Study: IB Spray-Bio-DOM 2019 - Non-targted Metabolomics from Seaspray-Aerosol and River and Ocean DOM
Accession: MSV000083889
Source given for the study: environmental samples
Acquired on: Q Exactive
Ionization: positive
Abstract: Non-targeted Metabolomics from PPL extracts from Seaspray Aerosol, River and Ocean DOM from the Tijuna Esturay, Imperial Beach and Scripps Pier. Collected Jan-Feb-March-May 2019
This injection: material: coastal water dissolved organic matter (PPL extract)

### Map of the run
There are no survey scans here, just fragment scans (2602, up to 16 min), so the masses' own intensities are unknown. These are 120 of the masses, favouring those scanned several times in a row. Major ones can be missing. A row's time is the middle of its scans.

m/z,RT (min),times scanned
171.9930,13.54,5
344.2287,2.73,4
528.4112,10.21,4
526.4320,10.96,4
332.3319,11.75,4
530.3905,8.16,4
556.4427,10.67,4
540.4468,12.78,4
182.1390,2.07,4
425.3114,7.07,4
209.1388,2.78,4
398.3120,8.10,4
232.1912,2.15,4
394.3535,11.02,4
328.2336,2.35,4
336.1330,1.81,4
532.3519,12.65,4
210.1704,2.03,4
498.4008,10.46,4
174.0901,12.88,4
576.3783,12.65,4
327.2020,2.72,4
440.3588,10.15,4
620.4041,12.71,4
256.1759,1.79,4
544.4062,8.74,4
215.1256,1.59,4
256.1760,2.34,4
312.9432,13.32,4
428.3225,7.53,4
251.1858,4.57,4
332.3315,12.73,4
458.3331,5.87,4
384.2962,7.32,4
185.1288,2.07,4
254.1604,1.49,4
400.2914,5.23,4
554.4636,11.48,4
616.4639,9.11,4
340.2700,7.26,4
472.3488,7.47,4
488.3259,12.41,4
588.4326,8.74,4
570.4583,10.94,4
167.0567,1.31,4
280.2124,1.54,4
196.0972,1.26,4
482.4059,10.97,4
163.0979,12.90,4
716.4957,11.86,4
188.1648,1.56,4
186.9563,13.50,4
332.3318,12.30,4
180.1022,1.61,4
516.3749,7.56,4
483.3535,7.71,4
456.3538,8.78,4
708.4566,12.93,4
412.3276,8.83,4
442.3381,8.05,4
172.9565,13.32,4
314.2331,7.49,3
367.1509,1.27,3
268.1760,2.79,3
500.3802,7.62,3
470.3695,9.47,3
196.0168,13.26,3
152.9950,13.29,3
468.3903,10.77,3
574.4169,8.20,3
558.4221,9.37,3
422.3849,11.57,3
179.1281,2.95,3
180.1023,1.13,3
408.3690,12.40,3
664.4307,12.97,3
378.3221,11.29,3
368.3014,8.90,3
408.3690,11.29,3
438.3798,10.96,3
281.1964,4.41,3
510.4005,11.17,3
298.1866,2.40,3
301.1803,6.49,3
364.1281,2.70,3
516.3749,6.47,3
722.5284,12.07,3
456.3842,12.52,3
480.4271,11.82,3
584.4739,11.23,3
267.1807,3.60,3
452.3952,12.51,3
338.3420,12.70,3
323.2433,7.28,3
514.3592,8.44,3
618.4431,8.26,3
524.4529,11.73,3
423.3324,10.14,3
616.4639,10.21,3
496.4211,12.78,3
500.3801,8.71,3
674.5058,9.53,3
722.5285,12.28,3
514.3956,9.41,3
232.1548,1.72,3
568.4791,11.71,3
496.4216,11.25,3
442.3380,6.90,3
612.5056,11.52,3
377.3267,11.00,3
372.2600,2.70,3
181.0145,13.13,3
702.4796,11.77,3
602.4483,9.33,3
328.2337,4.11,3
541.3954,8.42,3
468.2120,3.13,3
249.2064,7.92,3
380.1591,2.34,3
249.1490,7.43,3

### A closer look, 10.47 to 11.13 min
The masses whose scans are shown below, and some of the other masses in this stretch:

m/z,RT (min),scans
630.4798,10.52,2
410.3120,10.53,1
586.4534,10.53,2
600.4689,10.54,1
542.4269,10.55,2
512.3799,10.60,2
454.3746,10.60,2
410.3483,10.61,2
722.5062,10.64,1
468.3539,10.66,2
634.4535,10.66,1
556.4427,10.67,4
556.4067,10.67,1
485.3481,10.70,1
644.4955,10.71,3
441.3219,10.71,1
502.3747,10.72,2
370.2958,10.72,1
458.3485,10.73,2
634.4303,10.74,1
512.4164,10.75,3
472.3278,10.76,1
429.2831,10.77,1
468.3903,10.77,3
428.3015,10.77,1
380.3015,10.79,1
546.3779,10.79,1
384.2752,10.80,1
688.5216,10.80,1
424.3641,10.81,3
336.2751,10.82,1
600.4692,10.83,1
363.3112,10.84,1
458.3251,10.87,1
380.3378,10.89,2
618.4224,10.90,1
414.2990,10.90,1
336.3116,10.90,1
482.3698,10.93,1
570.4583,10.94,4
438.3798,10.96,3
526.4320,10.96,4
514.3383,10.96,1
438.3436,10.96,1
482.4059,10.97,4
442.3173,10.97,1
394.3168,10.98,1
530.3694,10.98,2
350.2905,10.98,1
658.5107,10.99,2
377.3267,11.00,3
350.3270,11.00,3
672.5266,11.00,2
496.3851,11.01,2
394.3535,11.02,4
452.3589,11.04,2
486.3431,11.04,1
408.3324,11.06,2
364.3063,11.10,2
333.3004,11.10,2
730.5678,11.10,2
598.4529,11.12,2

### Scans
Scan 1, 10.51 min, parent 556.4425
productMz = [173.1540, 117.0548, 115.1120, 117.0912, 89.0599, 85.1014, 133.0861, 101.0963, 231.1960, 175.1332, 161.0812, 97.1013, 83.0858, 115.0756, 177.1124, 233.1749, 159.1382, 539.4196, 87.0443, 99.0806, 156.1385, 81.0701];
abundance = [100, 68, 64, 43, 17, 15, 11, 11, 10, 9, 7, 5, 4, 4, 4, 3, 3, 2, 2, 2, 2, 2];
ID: C28H62NO9+; most likely C28H58O9 as [M+NH4]+. No structure assigned. Class: Organooxygen compounds.
Fragment ions: 83.0858: C6H11+ | 85.1014: C6H13+ | 89.0599: C4H9O2+ | 97.1013: C7H13+ | 101.0963: C6H13O+ | 115.1120: C7H15O+ | 117.0548: C5H9O3+ | 117.0912: C6H13O2+ | 161.0812: C7H13O4+ | 173.1540: C10H21O2+ | 175.1332: C9H19O3+ | 231.1960: C13H27O3+
Chance of each structure for C28H58O9 [M+NH4]+: CCCCOCC(C)OCC(C)OCC(C)OCC(C)OCC(C)OCC(C)OCC(C)OCC(C)O, p=0.10 | something else, p=0.90

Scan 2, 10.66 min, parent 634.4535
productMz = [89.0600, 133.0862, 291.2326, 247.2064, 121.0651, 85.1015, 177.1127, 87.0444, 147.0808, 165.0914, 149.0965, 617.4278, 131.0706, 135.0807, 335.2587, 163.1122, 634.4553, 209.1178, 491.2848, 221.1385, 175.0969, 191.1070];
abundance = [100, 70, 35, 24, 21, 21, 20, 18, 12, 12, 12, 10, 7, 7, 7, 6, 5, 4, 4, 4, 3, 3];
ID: Neutral formula C33H60O10 ([M+NH4]+); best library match Nonoxynol-9, SMILES CCCCCCCCCc1ccc(OCCOCCOCCOCCOCCOCCOCCOCCOCCO)cc1.
Fragment ions: 85.1015: C6H13+ from *CCCCCC | 87.0444: C4H7O2+ | 89.0600: C4H9O2+ from *CCOCCO | 121.0651: C8H9O+ | 131.0706: C6H11O3+ | 135.0807: C9H11O+ | 147.0808: C10H11O+ | 149.0965: C10H13O+ | 163.1122: C11H15O+ | 165.0914: C10H13O2+ | 175.0969: C8H15O4+ | 177.1127: C8H17O4+ from *CCOCCOCCOCCO | 191.1070: C12H15O2+ | 209.1178: C12H17O3+ | 221.1385: C10H21O5+ from *CCOCCOCCOCCOCCO | 247.2064: C17H27O+ from *CCOc1ccc(CCCCCCCCC)cc1 | 291.2326: C19H31O2+ from *CCOCCOc1ccc(CCCCCCCCC)cc1 | 335.2587: C21H35O3+ from *CCOCCOCCOc1ccc(CCCCCCCCC)cc1 | 491.2848: C24H43O10+ from *c1ccc(OCCOCCOCCOCCOCCOCCOCCOCCOCCO)cc1 | 617.4278: C33H61O10+ loss of NH3 | 634.4553: precursor

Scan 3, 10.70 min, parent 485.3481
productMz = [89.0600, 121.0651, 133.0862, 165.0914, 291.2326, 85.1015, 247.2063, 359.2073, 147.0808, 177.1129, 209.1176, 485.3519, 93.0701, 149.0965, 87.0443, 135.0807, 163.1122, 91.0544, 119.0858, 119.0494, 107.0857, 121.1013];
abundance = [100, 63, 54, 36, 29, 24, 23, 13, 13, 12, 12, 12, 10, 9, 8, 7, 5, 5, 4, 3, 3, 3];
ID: Ion formula C27H49O7+; adduct and structure open. Class: Benzene and substituted derivatives.
Fragment ions: 85.1015: C6H13+ | 87.0443: C4H7O2+ | 91.0544: C7H7+ | 93.0701: C7H9+ | 121.0651: C8H9O+ | 135.0807: C9H11O+ | 147.0808: C10H11O+ | 149.0965: C10H13O+ | 163.1122: C11H15O+ | 165.0914: C10H13O2+ | 209.1176: C12H17O3+ | 247.2063: C17H27O+ | 291.2326: C19H31O2+ loss of C8H18O5 | 359.2073: C18H31O7+ loss of C9H18 | 485.3519: precursor

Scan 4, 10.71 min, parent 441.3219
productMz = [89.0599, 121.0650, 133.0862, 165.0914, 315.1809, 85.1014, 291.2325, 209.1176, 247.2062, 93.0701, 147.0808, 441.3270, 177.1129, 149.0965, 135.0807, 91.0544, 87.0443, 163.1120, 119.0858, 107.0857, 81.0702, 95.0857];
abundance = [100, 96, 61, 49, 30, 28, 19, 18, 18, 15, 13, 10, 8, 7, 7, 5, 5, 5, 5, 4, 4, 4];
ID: Ion formula C25H45O6+; adduct and structure open. Class: Benzene and substituted derivatives.
Fragment ions: 85.1014: C6H13+ | 87.0443: C4H7O2+ | 91.0544: C7H7+ | 93.0701: C7H9+ | 107.0857: C8H11+ | 119.0858: C9H11+ | 121.0650: C8H9O+ | 135.0807: C9H11O+ | 147.0808: C10H11O+ | 149.0965: C10H13O+ | 163.1120: C11H15O+ | 165.0914: C10H13O2+ | 209.1176: C12H17O3+ | 247.2062: C17H27O+ loss of C8H18O5 | 291.2325: C19H31O2+ loss of C6H14O4 | 315.1809: C16H27O6+ loss of C9H18 | 441.3270: precursor

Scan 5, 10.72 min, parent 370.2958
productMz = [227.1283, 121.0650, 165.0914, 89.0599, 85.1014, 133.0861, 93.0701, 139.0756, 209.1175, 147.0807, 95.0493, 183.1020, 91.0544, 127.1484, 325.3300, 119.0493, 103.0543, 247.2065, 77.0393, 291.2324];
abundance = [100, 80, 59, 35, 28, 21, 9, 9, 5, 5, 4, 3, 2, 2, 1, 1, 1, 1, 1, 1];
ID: C21H40NO4+; most likely C21H36O4 as [M+NH4]+. No structure assigned.
Fragment ions: 85.1014: C6H13+ | 93.0701: C7H9+ | 121.0650: C8H9O+ | 139.0756: C8H11O2+ | 147.0807: C10H11O+ | 165.0914: C10H13O2+ | 227.1283: C12H19O4+ loss of C9H21N
Chance of each structure for C21H36O4 [M+NH4]+: CCCCCCC(C)(C)c1ccc(OCCOCCOCCO)cc1, p=0.29 | something else, p=0.71

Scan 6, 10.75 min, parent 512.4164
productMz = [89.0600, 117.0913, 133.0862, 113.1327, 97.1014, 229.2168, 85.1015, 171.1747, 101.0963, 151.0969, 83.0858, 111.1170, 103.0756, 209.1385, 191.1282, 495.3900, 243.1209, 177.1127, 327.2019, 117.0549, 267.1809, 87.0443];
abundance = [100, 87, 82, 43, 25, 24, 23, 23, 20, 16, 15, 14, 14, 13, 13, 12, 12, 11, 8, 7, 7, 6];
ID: C26H58NO8+; most likely C26H54O8 as [M+NH4]+. No structure assigned. Class: Organooxygen compounds.
Fragment ions: 83.0858: C6H11+ | 85.1015: C6H13+ | 87.0443: C4H7O2+ | 89.0600: C4H9O2+ | 97.1014: C7H13+ | 101.0963: C6H13O+ | 103.0756: C5H11O2+ | 111.1170: C8H15+ | 113.1327: C8H17+ | 117.0549: C5H9O3+ | 117.0913: C6H13O2+ | 151.0969: C6H15O4+ | 171.1747: C11H23O+ | 177.1127: C8H17O4+ | 191.1282: C9H19O4+ | 209.1385: C9H21O5+ | 229.2168: C14H29O2+ | 267.1809: C12H27O6+ | 327.2019: C14H31O8+ loss of C12H27N | 495.3900: C26H55O8+ loss of NH3
Chance of each structure for C26H54O8 [M+NH4]+: CCCCCCCCOCC(C)OCC(C)OCC(C)OCC(C)OCCOCCOCCO (in silico), p=0.12 | something else, p=0.88

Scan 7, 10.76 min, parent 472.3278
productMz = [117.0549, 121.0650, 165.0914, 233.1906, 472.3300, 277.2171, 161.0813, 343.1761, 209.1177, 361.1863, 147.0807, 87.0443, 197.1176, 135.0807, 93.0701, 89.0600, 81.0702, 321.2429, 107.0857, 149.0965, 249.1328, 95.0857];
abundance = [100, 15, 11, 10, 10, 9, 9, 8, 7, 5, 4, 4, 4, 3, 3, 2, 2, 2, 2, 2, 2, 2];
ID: C25H46NO7+; most likely C25H42O7 as [M+NH4]+. No structure assigned. Class: Benzene and substituted derivatives.
Fragment ions: 87.0443: C4H7O2+ | 117.0549: C5H9O3+ | 121.0650: C8H9O+ | 147.0807: C10H11O+ | 161.0813: C7H13O4+ | 165.0914: C10H13O2+ | 209.1177: C12H17O3+ | 233.1906: C16H25O+ | 277.2171: C18H29O2+ loss of C7H17NO5 | 343.1761: C17H27O7+ loss of C8H19N | 472.3300: precursor
Chance of each structure for C25H42O7 [M+NH4]+: COC(=O)COCCOCCOCCOCCOc1ccc(C(C)(C)CC(C)(C)C)cc1 (in silico), p=0.21 | CCCCCCCCc1ccc(OCCOCCOCCOCCOCC(=O)OC)cc1, p=0.04 | something else, p=0.75

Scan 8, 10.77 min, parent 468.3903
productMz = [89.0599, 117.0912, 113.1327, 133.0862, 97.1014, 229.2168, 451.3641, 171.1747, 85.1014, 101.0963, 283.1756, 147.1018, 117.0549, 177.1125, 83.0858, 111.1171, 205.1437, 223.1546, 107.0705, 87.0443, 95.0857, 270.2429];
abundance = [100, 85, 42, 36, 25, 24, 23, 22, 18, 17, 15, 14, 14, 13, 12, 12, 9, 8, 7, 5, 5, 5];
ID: C24H54NO7+; most likely C24H50O7 as [M+NH4]+. No structure assigned. Class: Organooxygen compounds.
Fragment ions: 83.0858: C6H11+ | 85.1014: C6H13+ | 87.0443: C4H7O2+ | 95.0857: C7H11+ | 97.1014: C7H13+ | 101.0963: C6H13O+ | 107.0705: C4H11O3+ | 111.1171: C8H15+ | 113.1327: C8H17+ | 117.0549: C5H9O3+ | 117.0912: C6H13O2+ | 147.1018: C7H15O3+ | 171.1747: C11H23O+ | 205.1437: C10H21O4+ | 223.1546: C10H23O5+ | 229.2168: C14H29O2+ | 283.1756: C12H27O7+ loss of C12H27N | 451.3641: C24H51O7+ loss of NH3
Chance of each structure for C24H50O7 [M+NH4]+: CCCCCCCCOCC(C)OCC(C)OCC(C)OCC(C)OCCOCCO (in silico), p=0.12 | Hexaethylene glycol monododecyl ether, CCCCCCCCCCCCOCCOCCOCCOCCOCCOCCO, p=0.04 | something else, p=0.84

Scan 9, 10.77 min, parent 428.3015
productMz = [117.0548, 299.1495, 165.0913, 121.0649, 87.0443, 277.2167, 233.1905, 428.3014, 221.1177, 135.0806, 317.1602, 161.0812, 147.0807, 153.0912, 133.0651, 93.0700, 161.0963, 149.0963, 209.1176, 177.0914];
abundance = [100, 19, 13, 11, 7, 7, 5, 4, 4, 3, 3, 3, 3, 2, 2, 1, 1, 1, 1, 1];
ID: C23H42NO6+; most likely C23H38O6 as [M+NH4]+. No structure assigned.
Fragment ions: 87.0443: C4H7O2+ | 117.0548: C5H9O3+ | 121.0649: C8H9O+ | 165.0913: C10H13O2+ | 233.1905: C16H25O+ loss of C7H17NO5 | 277.2167: C18H29O2+ loss of C5H13NO4 | 299.1495: C15H23O6+ loss of C8H19N | 428.3014: precursor
Chance of each structure for C23H38O6 [M+NH4]+: COC(=O)COCCOCCOCCOc1ccc(C(C)(C)CC(C)(C)C)cc1 (in silico), p=0.20 | CCCCCCCCc1ccc(OCCOCCOCCOCC(=O)OC)cc1, p=0.04 | something else, p=0.76

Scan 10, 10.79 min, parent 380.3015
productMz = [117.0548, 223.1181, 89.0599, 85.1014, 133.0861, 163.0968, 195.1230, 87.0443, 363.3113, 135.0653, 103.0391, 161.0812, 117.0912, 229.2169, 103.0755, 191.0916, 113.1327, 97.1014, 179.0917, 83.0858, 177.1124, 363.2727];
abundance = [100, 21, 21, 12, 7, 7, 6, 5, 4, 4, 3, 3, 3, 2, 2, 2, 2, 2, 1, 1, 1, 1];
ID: C19H42NO6+; most likely C19H38O6 as [M+NH4]+. No structure assigned.
Fragment ions: 85.1014: C6H13+ | 87.0443: C4H7O2+ | 89.0599: C4H9O2+ | 117.0548: C5H9O3+ | 163.0968: C7H15O4+ | 195.1230: C8H19O5+ loss of C11H23NO | 223.1181: C9H19O6+ loss of C10H23N
Chance of each structure for C19H38O6 [M+NH4]+: methyl 2-[2-[2-(2-decoxyethoxy)ethoxy]ethoxy]acetate, CCCCCCCCCCOCCOCCOCCOCC(=O)OC, p=0.46 | something else, p=0.54

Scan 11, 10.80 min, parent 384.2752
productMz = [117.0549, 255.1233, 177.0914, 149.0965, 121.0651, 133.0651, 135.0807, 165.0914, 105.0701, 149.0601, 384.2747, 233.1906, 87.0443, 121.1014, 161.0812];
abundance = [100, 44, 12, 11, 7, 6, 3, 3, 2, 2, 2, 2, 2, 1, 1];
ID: Ion formula C21H38NO5+; adduct and structure open. Class: Benzene and substituted derivatives.
Fragment ions: 117.0549: C5H9O3+ | 121.0651: C8H9O+ | 133.0651: C9H9O+ | 149.0965: C10H13O+ | 177.0914: C11H13O2+ | 255.1233: C13H19O5+ loss of C8H19N | 384.2747: precursor

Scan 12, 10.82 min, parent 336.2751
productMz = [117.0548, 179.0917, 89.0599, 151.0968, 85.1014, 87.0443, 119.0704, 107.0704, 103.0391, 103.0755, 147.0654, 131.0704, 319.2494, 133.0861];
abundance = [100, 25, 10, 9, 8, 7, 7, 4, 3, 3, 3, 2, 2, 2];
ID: C17H38NO5+; most likely C17H34O5 as [M+NH4]+. No structure assigned.
Fragment ions: 85.1014: C6H13+ | 87.0443: C4H7O2+ | 107.0704: C4H11O3+ | 117.0548: C5H9O3+ | 119.0704: C5H11O3+ | 151.0968: C6H15O4+ loss of C11H23NO | 179.0917: C7H15O5+ loss of C10H23N
Chance of each structure for C17H34O5 [M+NH4]+: methyl 2-[2-(2-decoxyethoxy)ethoxy]acetate, CCCCCCCCCCOCCOCCOCC(=O)OC, p=0.22 | something else, p=0.78

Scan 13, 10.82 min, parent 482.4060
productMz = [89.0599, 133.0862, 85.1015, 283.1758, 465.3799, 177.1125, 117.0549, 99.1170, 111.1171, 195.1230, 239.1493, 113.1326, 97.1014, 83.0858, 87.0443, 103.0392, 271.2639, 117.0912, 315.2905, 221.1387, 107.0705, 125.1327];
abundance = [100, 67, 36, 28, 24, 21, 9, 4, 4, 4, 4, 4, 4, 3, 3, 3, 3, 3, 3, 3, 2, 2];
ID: C25H56NO7+; most likely C25H52O7 as [M+NH4]+. No structure assigned.
Fragment ions: 85.1015: C6H13+ | 99.1170: C7H15+ | 111.1171: C8H15+ | 117.0549: C5H9O3+ | 283.1758: C12H27O7+ loss of C13H29N | 465.3799: C25H53O7+ loss of NH3

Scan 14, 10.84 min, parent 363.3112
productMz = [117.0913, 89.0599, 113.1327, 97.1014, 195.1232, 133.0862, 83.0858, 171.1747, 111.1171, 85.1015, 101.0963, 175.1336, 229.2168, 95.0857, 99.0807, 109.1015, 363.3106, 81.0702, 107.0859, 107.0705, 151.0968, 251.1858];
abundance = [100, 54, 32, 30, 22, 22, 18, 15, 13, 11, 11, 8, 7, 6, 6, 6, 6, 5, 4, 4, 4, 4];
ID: C20H43O5+; most likely C20H42O5 as [M+H]+. No structure assigned.
Fragment ions: 81.0702: C6H9+ | 83.0858: C6H11+ | 85.1015: C6H13+ | 95.0857: C7H11+ | 97.1014: C7H13+ | 99.0807: C6H11O+ | 101.0963: C6H13O+ | 107.0705: C4H11O3+ | 107.0859: C8H11+ | 109.1015: C8H13+ | 111.1171: C8H15+ | 113.1327: C8H17+ | 117.0913: C6H13O2+ | 171.1747: C11H23O+ loss of C9H20O4 | 175.1336: C9H19O3+ loss of C11H24O2 | 195.1232: C8H19O5+ loss of C12H24 | 229.2168: C14H29O2+ loss of C6H14O3 | 363.3106: precursor

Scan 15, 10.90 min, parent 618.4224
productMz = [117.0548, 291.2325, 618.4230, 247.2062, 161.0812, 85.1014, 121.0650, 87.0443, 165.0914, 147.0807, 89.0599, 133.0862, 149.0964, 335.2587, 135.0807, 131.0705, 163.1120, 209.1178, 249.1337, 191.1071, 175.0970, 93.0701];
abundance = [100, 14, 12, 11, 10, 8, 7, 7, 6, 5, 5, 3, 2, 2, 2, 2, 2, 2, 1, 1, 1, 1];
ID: Tentatively CCCCCCCCCc1ccc(OCCOCCOCCOCCOCCOCCOCCOCC(=O)OC)cc1 or a related isomer (C32H56O10, [M+NH4]+). Class: Phenol ethers.
Fragment ions: 85.1014: C6H13+ | 87.0443: C4H7O2+ | 89.0599: C4H9O2+ | 117.0548: C5H9O3+ | 121.0650: C8H9O+ | 147.0807: C10H11O+ | 161.0812: C7H13O4+ | 165.0914: C10H13O2+ | 247.2062: C17H27O+ | 291.2325: C19H31O2+ | 618.4230: precursor
Chance of each structure for C32H56O10 [M+NH4]+: CCCCCCCCCc1ccc(OCCOCCOCCOCCOCCOCCOCCOCC(=O)OC)cc1, p=0.35 | CCCCCCCCCc1ccc(OCCOCCOCCOCCOCCOCCOCCOCCC(=O)O)cc1, p=0.07 | something else, p=0.58

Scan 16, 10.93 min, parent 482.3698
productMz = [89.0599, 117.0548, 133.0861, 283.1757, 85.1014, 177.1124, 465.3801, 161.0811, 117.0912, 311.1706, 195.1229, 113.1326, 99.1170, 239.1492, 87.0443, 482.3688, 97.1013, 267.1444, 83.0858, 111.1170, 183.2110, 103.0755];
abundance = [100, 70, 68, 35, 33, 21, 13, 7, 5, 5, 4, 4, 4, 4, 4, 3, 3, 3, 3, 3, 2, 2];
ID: C24H52NO8+; most likely C24H48O8 as [M+NH4]+. No structure assigned. Class: Carboxylic acids and derivatives.
Fragment ions: 85.1014: C6H13+ | 89.0599: C4H9O2+ | 113.1326: C8H17+ | 117.0548: C5H9O3+ | 117.0912: C6H13O2+ | 161.0811: C7H13O4+ | 177.1124: C8H17O4+ | 195.1229: C8H19O5+ | 283.1757: C12H27O7+ loss of C12H25NO | 311.1706: C13H27O8+ loss of C11H25N | 482.3688: precursor
Chance of each structure for C24H48O8 [M+NH4]+: CCCCCCCCCCCOCCOCCOCCOCCOCCOCC(=O)OC (in silico), p=0.17 | something else, p=0.83

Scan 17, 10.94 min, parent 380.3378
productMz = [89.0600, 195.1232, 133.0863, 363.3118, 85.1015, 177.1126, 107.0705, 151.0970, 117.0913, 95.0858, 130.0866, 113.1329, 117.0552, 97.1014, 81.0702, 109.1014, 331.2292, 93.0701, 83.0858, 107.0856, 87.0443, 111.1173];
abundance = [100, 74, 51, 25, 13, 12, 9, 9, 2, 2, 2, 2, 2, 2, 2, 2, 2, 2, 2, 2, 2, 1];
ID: Appears at about the same time as scan 14, and together they fit one molecule, C20H42O5, as [M+H]+ there and [M+NH4]+ here. Likely 3,6,9,12-Tetraoxatetracosan-1-ol, CCCCCCCCCCCCOCCOCCOCCOCCO or a close isomer (C20H42O5, [M+NH4]+).
Fragment ions: 85.1015: C6H13+ | 107.0705: C4H11O3+ | 151.0970: C6H15O4+ | 195.1232: C8H19O5+ loss of C12H27N | 363.3118: C20H43O5+ loss of NH3

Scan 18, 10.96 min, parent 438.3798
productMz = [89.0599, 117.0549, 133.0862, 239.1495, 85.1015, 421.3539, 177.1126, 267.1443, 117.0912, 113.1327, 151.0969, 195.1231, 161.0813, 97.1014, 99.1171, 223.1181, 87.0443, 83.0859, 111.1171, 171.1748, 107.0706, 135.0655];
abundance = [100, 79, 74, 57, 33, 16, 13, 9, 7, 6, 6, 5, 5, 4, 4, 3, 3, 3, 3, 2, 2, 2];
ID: C23H52NO6+; most likely C23H48O6 as [M+NH4]+. No structure assigned. Class: Organooxygen compounds.
Fragment ions: 85.1015: C6H13+ | 97.1014: C7H13+ | 99.1171: C7H15+ | 113.1327: C8H17+ | 117.0549: C5H9O3+ | 117.0912: C6H13O2+ | 151.0969: C6H15O4+ | 161.0813: C7H13O4+ | 195.1231: C8H19O5+ | 239.1495: C10H23O6+ loss of C13H29N | 421.3539: C23H49O6+ loss of NH3

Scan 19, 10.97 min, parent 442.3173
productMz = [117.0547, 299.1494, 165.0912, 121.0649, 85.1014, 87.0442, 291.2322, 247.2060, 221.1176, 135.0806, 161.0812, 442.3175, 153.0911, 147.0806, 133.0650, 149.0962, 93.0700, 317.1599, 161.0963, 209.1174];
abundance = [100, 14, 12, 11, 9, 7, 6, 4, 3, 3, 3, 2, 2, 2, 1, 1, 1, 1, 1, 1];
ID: Ion formula C24H44NO6+; adduct and structure open. Class: Phenol ethers.
Fragment ions: 85.1014: C6H13+ | 87.0442: C4H7O2+ | 117.0547: C5H9O3+ | 121.0649: C8H9O+ | 165.0912: C10H13O2+ | 291.2322: C19H31O2+ loss of C5H13NO4 | 299.1494: C15H23O6+ loss of C9H21N | 442.3175: precursor

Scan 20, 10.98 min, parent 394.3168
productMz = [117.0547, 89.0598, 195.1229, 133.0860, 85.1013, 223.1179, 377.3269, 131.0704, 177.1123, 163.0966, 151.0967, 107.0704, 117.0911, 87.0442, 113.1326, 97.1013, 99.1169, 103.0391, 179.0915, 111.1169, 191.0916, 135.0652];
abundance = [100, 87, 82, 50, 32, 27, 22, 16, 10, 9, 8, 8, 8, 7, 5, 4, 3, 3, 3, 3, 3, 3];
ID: C20H44NO6+; most likely C20H40O6 as [M+NH4]+. No structure assigned. Class: Carboxylic acids and derivatives.
Fragment ions: 85.1013: C6H13+ | 87.0442: C4H7O2+ | 89.0598: C4H9O2+ | 97.1013: C7H13+ | 107.0704: C4H11O3+ | 113.1326: C8H17+ | 117.0547: C5H9O3+ | 117.0911: C6H13O2+ | 131.0704: C6H11O3+ | 151.0967: C6H15O4+ | 163.0966: C7H15O4+ | 177.1123: C8H17O4+ | 195.1229: C8H19O5+ loss of C12H25NO | 223.1179: C9H19O6+ loss of C11H25N
Chance of each structure for C20H40O6 [M+NH4]+: CCCCCCCCCCCOCCOCCOCCOCC(=O)OC (in silico), p=0.12 | something else, p=0.88

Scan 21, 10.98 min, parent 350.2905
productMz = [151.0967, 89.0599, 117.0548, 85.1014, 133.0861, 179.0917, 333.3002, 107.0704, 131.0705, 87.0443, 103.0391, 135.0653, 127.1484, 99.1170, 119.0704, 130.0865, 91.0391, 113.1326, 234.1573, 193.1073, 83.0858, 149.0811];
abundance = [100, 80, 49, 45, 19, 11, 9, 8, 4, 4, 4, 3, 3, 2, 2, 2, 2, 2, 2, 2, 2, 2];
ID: C18H40NO5+; most likely C18H36O5 as [M+NH4]+. No structure assigned. Class: Carboxylic acids and derivatives.
Fragment ions: 85.1014: C6H13+ | 107.0704: C4H11O3+ | 117.0548: C5H9O3+ | 131.0705: C6H11O3+ | 151.0967: C6H15O4+ loss of C12H25NO | 179.0917: C7H15O5+ loss of C11H25N
Chance of each structure for C18H36O5 [M+NH4]+: CCCCCCCCCCCOCCOCCOCC(=O)OC (in silico), p=0.08 | CCCCCCCCCCCOCCOCCOCCOC=O (in silico), p=0.04 | something else, p=0.88

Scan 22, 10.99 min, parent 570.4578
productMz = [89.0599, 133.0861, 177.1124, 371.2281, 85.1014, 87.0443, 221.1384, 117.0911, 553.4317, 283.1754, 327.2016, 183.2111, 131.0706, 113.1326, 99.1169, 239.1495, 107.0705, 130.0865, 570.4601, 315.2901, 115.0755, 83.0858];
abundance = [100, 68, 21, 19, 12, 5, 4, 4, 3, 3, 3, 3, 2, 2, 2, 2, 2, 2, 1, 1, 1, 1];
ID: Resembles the [M+NH4]+ spectrum of Polidocanol (CCCCCCCCCCCCOCCOCCOCCOCCOCCOCCOCCOCCOCCO, m/z 600.4681); the precursor differs by -CH2O. Formula C29H60O9, [M+NH4]+. Treat the relationship as a lead only.
Fragment ions: 83.0858: C6H11+ | 85.1014: C6H13+ | 87.0443: C4H7O2+ | 89.0599: C4H9O2+ | 99.1169: C7H15+ | 107.0705: C4H11O3+ | 113.1326: C8H17+ | 117.0911: C6H13O2+ | 131.0706: C6H11O3+ | 177.1124: C8H17O4+ | 183.2111: C13H27+ | 221.1384: C10H21O5+ | 239.1495: C10H23O6+ | 283.1754: C12H27O7+ | 327.2016: C14H31O8+ | 371.2281: C16H35O9+ loss of C13H29N | 553.4317: C29H61O9+ loss of NH3 | 570.4601: precursor

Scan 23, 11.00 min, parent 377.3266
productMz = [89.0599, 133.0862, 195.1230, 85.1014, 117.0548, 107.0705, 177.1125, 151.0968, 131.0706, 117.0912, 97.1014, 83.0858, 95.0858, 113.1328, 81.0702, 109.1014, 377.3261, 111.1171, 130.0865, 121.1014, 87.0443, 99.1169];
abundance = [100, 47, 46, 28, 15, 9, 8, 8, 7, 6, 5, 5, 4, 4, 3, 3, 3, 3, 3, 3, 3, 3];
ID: C21H45O5+; most likely C21H44O5 as [M+H]+. No structure assigned. Class: Organooxygen compounds.
Fragment ions: 83.0858: C6H11+ | 85.1014: C6H13+ | 95.0858: C7H11+ | 97.1014: C7H13+ | 107.0705: C4H11O3+ | 117.0548: C5H9O3+ | 117.0912: C6H13O2+ | 131.0706: C6H11O3+ | 151.0968: C6H15O4+ | 195.1230: C8H19O5+ loss of C13H26 | 377.3261: precursor
Chance of each structure for C21H44O5 [M+H]+: 2-[2-[2-(2-tridecoxyethoxy)ethoxy]ethoxy]ethanol, CCCCCCCCCCCCCOCCOCCOCCOCCO, p=0.43 | 2-[2-[2-[2-(11-methyldodecoxy)ethoxy]ethoxy]ethoxy]ethanol, CC(C)CCCCCCCCCCOCCOCCOCCOCCO, p=0.05 | something else, p=0.52

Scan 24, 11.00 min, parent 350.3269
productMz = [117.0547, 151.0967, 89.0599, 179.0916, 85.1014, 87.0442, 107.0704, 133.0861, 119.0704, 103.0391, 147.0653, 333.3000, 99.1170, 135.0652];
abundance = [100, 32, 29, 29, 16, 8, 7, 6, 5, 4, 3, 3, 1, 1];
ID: C19H44NO4+; most likely C19H40O4 as [M+NH4]+. No structure assigned. Class: Organooxygen compounds.
Fragment ions: 85.1014: C6H13+ | 87.0442: C4H7O2+ | 107.0704: C4H11O3+ | 117.0547: C5H9O3+ | 119.0704: C5H11O3+ | 151.0967: C6H15O4+ loss of C13H29N
Chance of each structure for C19H40O4 [M+NH4]+: 2-[2-(2-tridecoxyethoxy)ethoxy]ethanol, CCCCCCCCCCCCCOCCOCCOCCO, p=0.48 | something else, p=0.52

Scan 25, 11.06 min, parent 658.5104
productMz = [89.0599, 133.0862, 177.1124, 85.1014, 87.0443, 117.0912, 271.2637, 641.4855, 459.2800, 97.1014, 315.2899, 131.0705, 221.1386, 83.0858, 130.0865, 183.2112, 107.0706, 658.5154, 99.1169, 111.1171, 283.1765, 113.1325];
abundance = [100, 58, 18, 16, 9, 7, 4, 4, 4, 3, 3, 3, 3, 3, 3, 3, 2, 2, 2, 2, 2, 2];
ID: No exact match. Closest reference: Polidocanol, CCCCCCCCCCCCOCCOCCOCCOCCOCCOCCOCCOCCOCCO ([M+NH4]+ 600.4681), shifted by +58.0419 (+C3H6O). Likely C33H68O11, observed as [M+NH4]+. Treat the relationship as a lead only.
Fragment ions: 83.0858: C6H11+ | 85.1014: C6H13+ | 87.0443: C4H7O2+ | 89.0599: C4H9O2+ | 97.1014: C7H13+ | 99.1169: C7H15+ | 107.0706: C4H11O3+ | 111.1171: C8H15+ | 113.1325: C8H17+ | 117.0912: C6H13O2+ | 131.0705: C6H11O3+ | 177.1124: C8H17O4+ | 221.1386: C10H21O5+ | 271.2637: C17H35O2+ | 283.1765: C12H27O7+ | 315.2899: C19H39O3+ | 641.4855: C33H69O11+ loss of NH3 | 658.5154: precursor

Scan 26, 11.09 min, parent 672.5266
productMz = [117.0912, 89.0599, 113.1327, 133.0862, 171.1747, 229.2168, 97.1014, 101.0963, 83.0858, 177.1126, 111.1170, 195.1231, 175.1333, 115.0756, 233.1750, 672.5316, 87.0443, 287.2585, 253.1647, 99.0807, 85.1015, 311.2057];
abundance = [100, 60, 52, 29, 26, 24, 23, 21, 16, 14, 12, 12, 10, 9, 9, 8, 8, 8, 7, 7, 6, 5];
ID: C34H74NO11+; most likely C34H70O11 as [M+NH4]+. No structure assigned. Class: Organooxygen compounds.
Fragment ions: 83.0858: C6H11+ | 85.1015: C6H13+ | 87.0443: C4H7O2+ | 89.0599: C4H9O2+ | 97.1014: C7H13+ | 99.0807: C6H11O+ | 101.0963: C6H13O+ | 111.1170: C8H15+ | 113.1327: C8H17+ | 115.0756: C6H11O2+ | 117.0912: C6H13O2+ | 171.1747: C11H23O+ | 175.1333: C9H19O3+ | 177.1126: C8H17O4+ | 195.1231: C8H19O5+ | 229.2168: C14H29O2+ | 233.1750: C12H25O4+ | 253.1647: C11H25O6+ | 287.2585: C17H35O3+ | 672.5316: precursor
Chance of each structure for C34H70O11 [M+NH4]+: CCCCCCCCOCC(C)OCC(C)OCC(C)OCC(C)OCC(C)OCC(C)OCCOCCOCCOCCO (in silico), p=0.19 | something else, p=0.81

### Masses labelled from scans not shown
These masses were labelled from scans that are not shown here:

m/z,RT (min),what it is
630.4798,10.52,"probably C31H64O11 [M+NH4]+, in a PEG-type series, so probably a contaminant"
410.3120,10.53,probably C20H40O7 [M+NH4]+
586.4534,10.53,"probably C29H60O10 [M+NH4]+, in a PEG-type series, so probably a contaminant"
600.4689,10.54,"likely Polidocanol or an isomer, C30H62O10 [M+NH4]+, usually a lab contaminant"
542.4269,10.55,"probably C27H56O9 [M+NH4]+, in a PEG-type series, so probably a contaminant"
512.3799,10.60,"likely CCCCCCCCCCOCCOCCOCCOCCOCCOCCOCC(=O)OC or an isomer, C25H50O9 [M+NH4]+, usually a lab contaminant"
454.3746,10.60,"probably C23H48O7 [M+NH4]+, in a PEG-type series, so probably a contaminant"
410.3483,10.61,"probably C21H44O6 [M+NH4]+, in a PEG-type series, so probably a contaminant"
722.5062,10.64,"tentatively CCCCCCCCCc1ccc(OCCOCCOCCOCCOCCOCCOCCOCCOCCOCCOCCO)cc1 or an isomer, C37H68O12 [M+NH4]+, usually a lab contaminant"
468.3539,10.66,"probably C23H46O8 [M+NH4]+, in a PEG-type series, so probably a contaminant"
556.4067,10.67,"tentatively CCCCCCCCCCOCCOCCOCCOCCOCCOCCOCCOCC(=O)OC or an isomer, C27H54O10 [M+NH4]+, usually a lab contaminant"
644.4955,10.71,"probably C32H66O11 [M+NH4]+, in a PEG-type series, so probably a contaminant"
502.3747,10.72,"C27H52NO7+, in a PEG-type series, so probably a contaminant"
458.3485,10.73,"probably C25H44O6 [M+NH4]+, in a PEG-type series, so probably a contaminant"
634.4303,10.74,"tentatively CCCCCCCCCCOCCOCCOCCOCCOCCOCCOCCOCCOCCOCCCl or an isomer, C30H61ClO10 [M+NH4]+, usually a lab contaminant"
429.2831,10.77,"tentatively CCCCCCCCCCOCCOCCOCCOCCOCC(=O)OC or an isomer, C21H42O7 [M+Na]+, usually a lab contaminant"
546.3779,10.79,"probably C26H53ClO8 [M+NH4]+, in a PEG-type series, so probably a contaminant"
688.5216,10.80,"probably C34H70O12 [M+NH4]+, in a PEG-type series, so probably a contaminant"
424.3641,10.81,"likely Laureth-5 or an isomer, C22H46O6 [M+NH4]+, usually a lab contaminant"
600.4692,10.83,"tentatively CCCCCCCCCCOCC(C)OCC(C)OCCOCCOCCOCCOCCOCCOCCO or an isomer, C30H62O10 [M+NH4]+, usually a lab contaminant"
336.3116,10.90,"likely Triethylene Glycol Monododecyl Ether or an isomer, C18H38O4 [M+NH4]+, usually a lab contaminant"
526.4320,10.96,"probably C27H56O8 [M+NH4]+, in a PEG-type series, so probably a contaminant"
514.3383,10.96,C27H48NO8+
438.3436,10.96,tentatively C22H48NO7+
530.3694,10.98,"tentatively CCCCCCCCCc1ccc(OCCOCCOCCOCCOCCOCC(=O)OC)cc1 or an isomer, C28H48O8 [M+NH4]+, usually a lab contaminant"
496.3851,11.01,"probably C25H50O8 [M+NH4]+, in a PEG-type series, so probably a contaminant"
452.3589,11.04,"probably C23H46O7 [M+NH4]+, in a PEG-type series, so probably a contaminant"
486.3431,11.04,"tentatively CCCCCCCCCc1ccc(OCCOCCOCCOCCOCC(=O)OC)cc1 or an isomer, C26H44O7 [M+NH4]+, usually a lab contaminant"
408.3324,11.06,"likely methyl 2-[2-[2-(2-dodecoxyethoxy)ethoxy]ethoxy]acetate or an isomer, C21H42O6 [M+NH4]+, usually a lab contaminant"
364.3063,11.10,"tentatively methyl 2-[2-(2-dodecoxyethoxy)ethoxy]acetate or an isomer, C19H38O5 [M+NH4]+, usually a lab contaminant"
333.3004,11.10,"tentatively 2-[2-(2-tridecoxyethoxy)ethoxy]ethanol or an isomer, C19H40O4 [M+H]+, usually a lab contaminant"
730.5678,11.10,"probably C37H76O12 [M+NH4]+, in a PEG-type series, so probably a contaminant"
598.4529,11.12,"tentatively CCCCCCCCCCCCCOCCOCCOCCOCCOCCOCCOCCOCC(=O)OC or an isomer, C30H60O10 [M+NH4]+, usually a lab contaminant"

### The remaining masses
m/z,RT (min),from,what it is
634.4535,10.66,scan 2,"putatively Nonoxynol-9, C33H60O10 [M+NH4]+, usually a lab contaminant"
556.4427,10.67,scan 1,"probably C28H58O9 [M+NH4]+, in a PEG-type series, so probably a contaminant"
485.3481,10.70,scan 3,C27H49O7+
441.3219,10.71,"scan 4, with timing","probably [M+H]+ of the molecule that gives 458.3485 (C25H44O6), in a PEG-type series, so probably a contaminant"
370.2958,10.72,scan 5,"probably C21H36O4 [M+NH4]+, in a PEG-type series, so probably a contaminant"
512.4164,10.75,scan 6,"probably C26H54O8 [M+NH4]+, in a PEG-type series, so probably a contaminant"
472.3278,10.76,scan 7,probably C25H42O7 [M+NH4]+
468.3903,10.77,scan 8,"probably C24H50O7 [M+NH4]+, in a PEG-type series, so probably a contaminant"
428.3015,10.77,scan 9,probably C23H38O6 [M+NH4]+
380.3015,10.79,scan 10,"probably C19H38O6 [M+NH4]+, in a PEG-type series, so probably a contaminant"
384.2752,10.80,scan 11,C21H38NO5+
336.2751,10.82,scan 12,"probably C17H34O5 [M+NH4]+, in a PEG-type series, so probably a contaminant"
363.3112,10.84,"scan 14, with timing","probably [M+H]+ of the molecule that gives 380.3378 (likely 3,6,9,12-Tetraoxatetracosan-1-ol or an isomer), usually a lab contaminant"
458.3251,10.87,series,"likely a PEG-type polymer or detergent, in a series 44.026 Da apart in neutral mass"
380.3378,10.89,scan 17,"likely 3,6,9,12-Tetraoxatetracosan-1-ol or an isomer, C20H42O5 [M+NH4]+, usually a lab contaminant"
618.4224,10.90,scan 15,"tentatively CCCCCCCCCc1ccc(OCCOCCOCCOCCOCCOCCOCCOCC(=O)OC)cc1 or an isomer, C32H56O10 [M+NH4]+, usually a lab contaminant"
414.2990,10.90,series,"likely a PEG-type polymer or detergent, in a series 44.026 Da apart in neutral mass"
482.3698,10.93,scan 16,probably C24H48O8 [M+NH4]+
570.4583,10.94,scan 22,"probably C29H60O9 [M+NH4]+, in a PEG-type series, so probably a contaminant"
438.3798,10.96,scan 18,"probably C23H48O6 [M+NH4]+, in a PEG-type series, so probably a contaminant"
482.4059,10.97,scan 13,"probably C25H52O7 [M+NH4]+, in a PEG-type series, so probably a contaminant"
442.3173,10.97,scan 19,"C24H44NO6+, in a PEG-type series, so probably a contaminant"
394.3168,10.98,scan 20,probably C20H40O6 [M+NH4]+
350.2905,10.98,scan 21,probably C18H36O5 [M+NH4]+
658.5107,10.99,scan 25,probably C33H68O11 [M+NH4]+
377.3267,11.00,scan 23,probably C21H44O5 [M+H]+
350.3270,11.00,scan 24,"probably C19H40O4 [M+NH4]+, in a PEG-type series, so probably a contaminant"
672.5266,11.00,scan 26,"probably C34H70O11 [M+NH4]+, in a PEG-type series, so probably a contaminant"
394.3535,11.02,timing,probably [M+NH4]+ of the molecule that gives 377.3267 (C21H44O5)

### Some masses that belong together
- At 10.73 min, 2 masses probably come from one molecule, C25H44O6, in a PEG-type series, so probably a contaminant: 458.3485 [M+NH4]+ and 441.3219 [M+H]+.
- At 10.89 min, 2 masses probably come from one molecule, likely 3,6,9,12-Tetraoxatetracosan-1-ol or an isomer (C20H42O5), usually a lab contaminant: 380.3378 [M+NH4]+ and 363.3112 [M+H]+.
- At 11.00 min, 2 masses probably come from one molecule, C21H44O5: 377.3267 [M+H]+ and 394.3535 [M+NH4]+.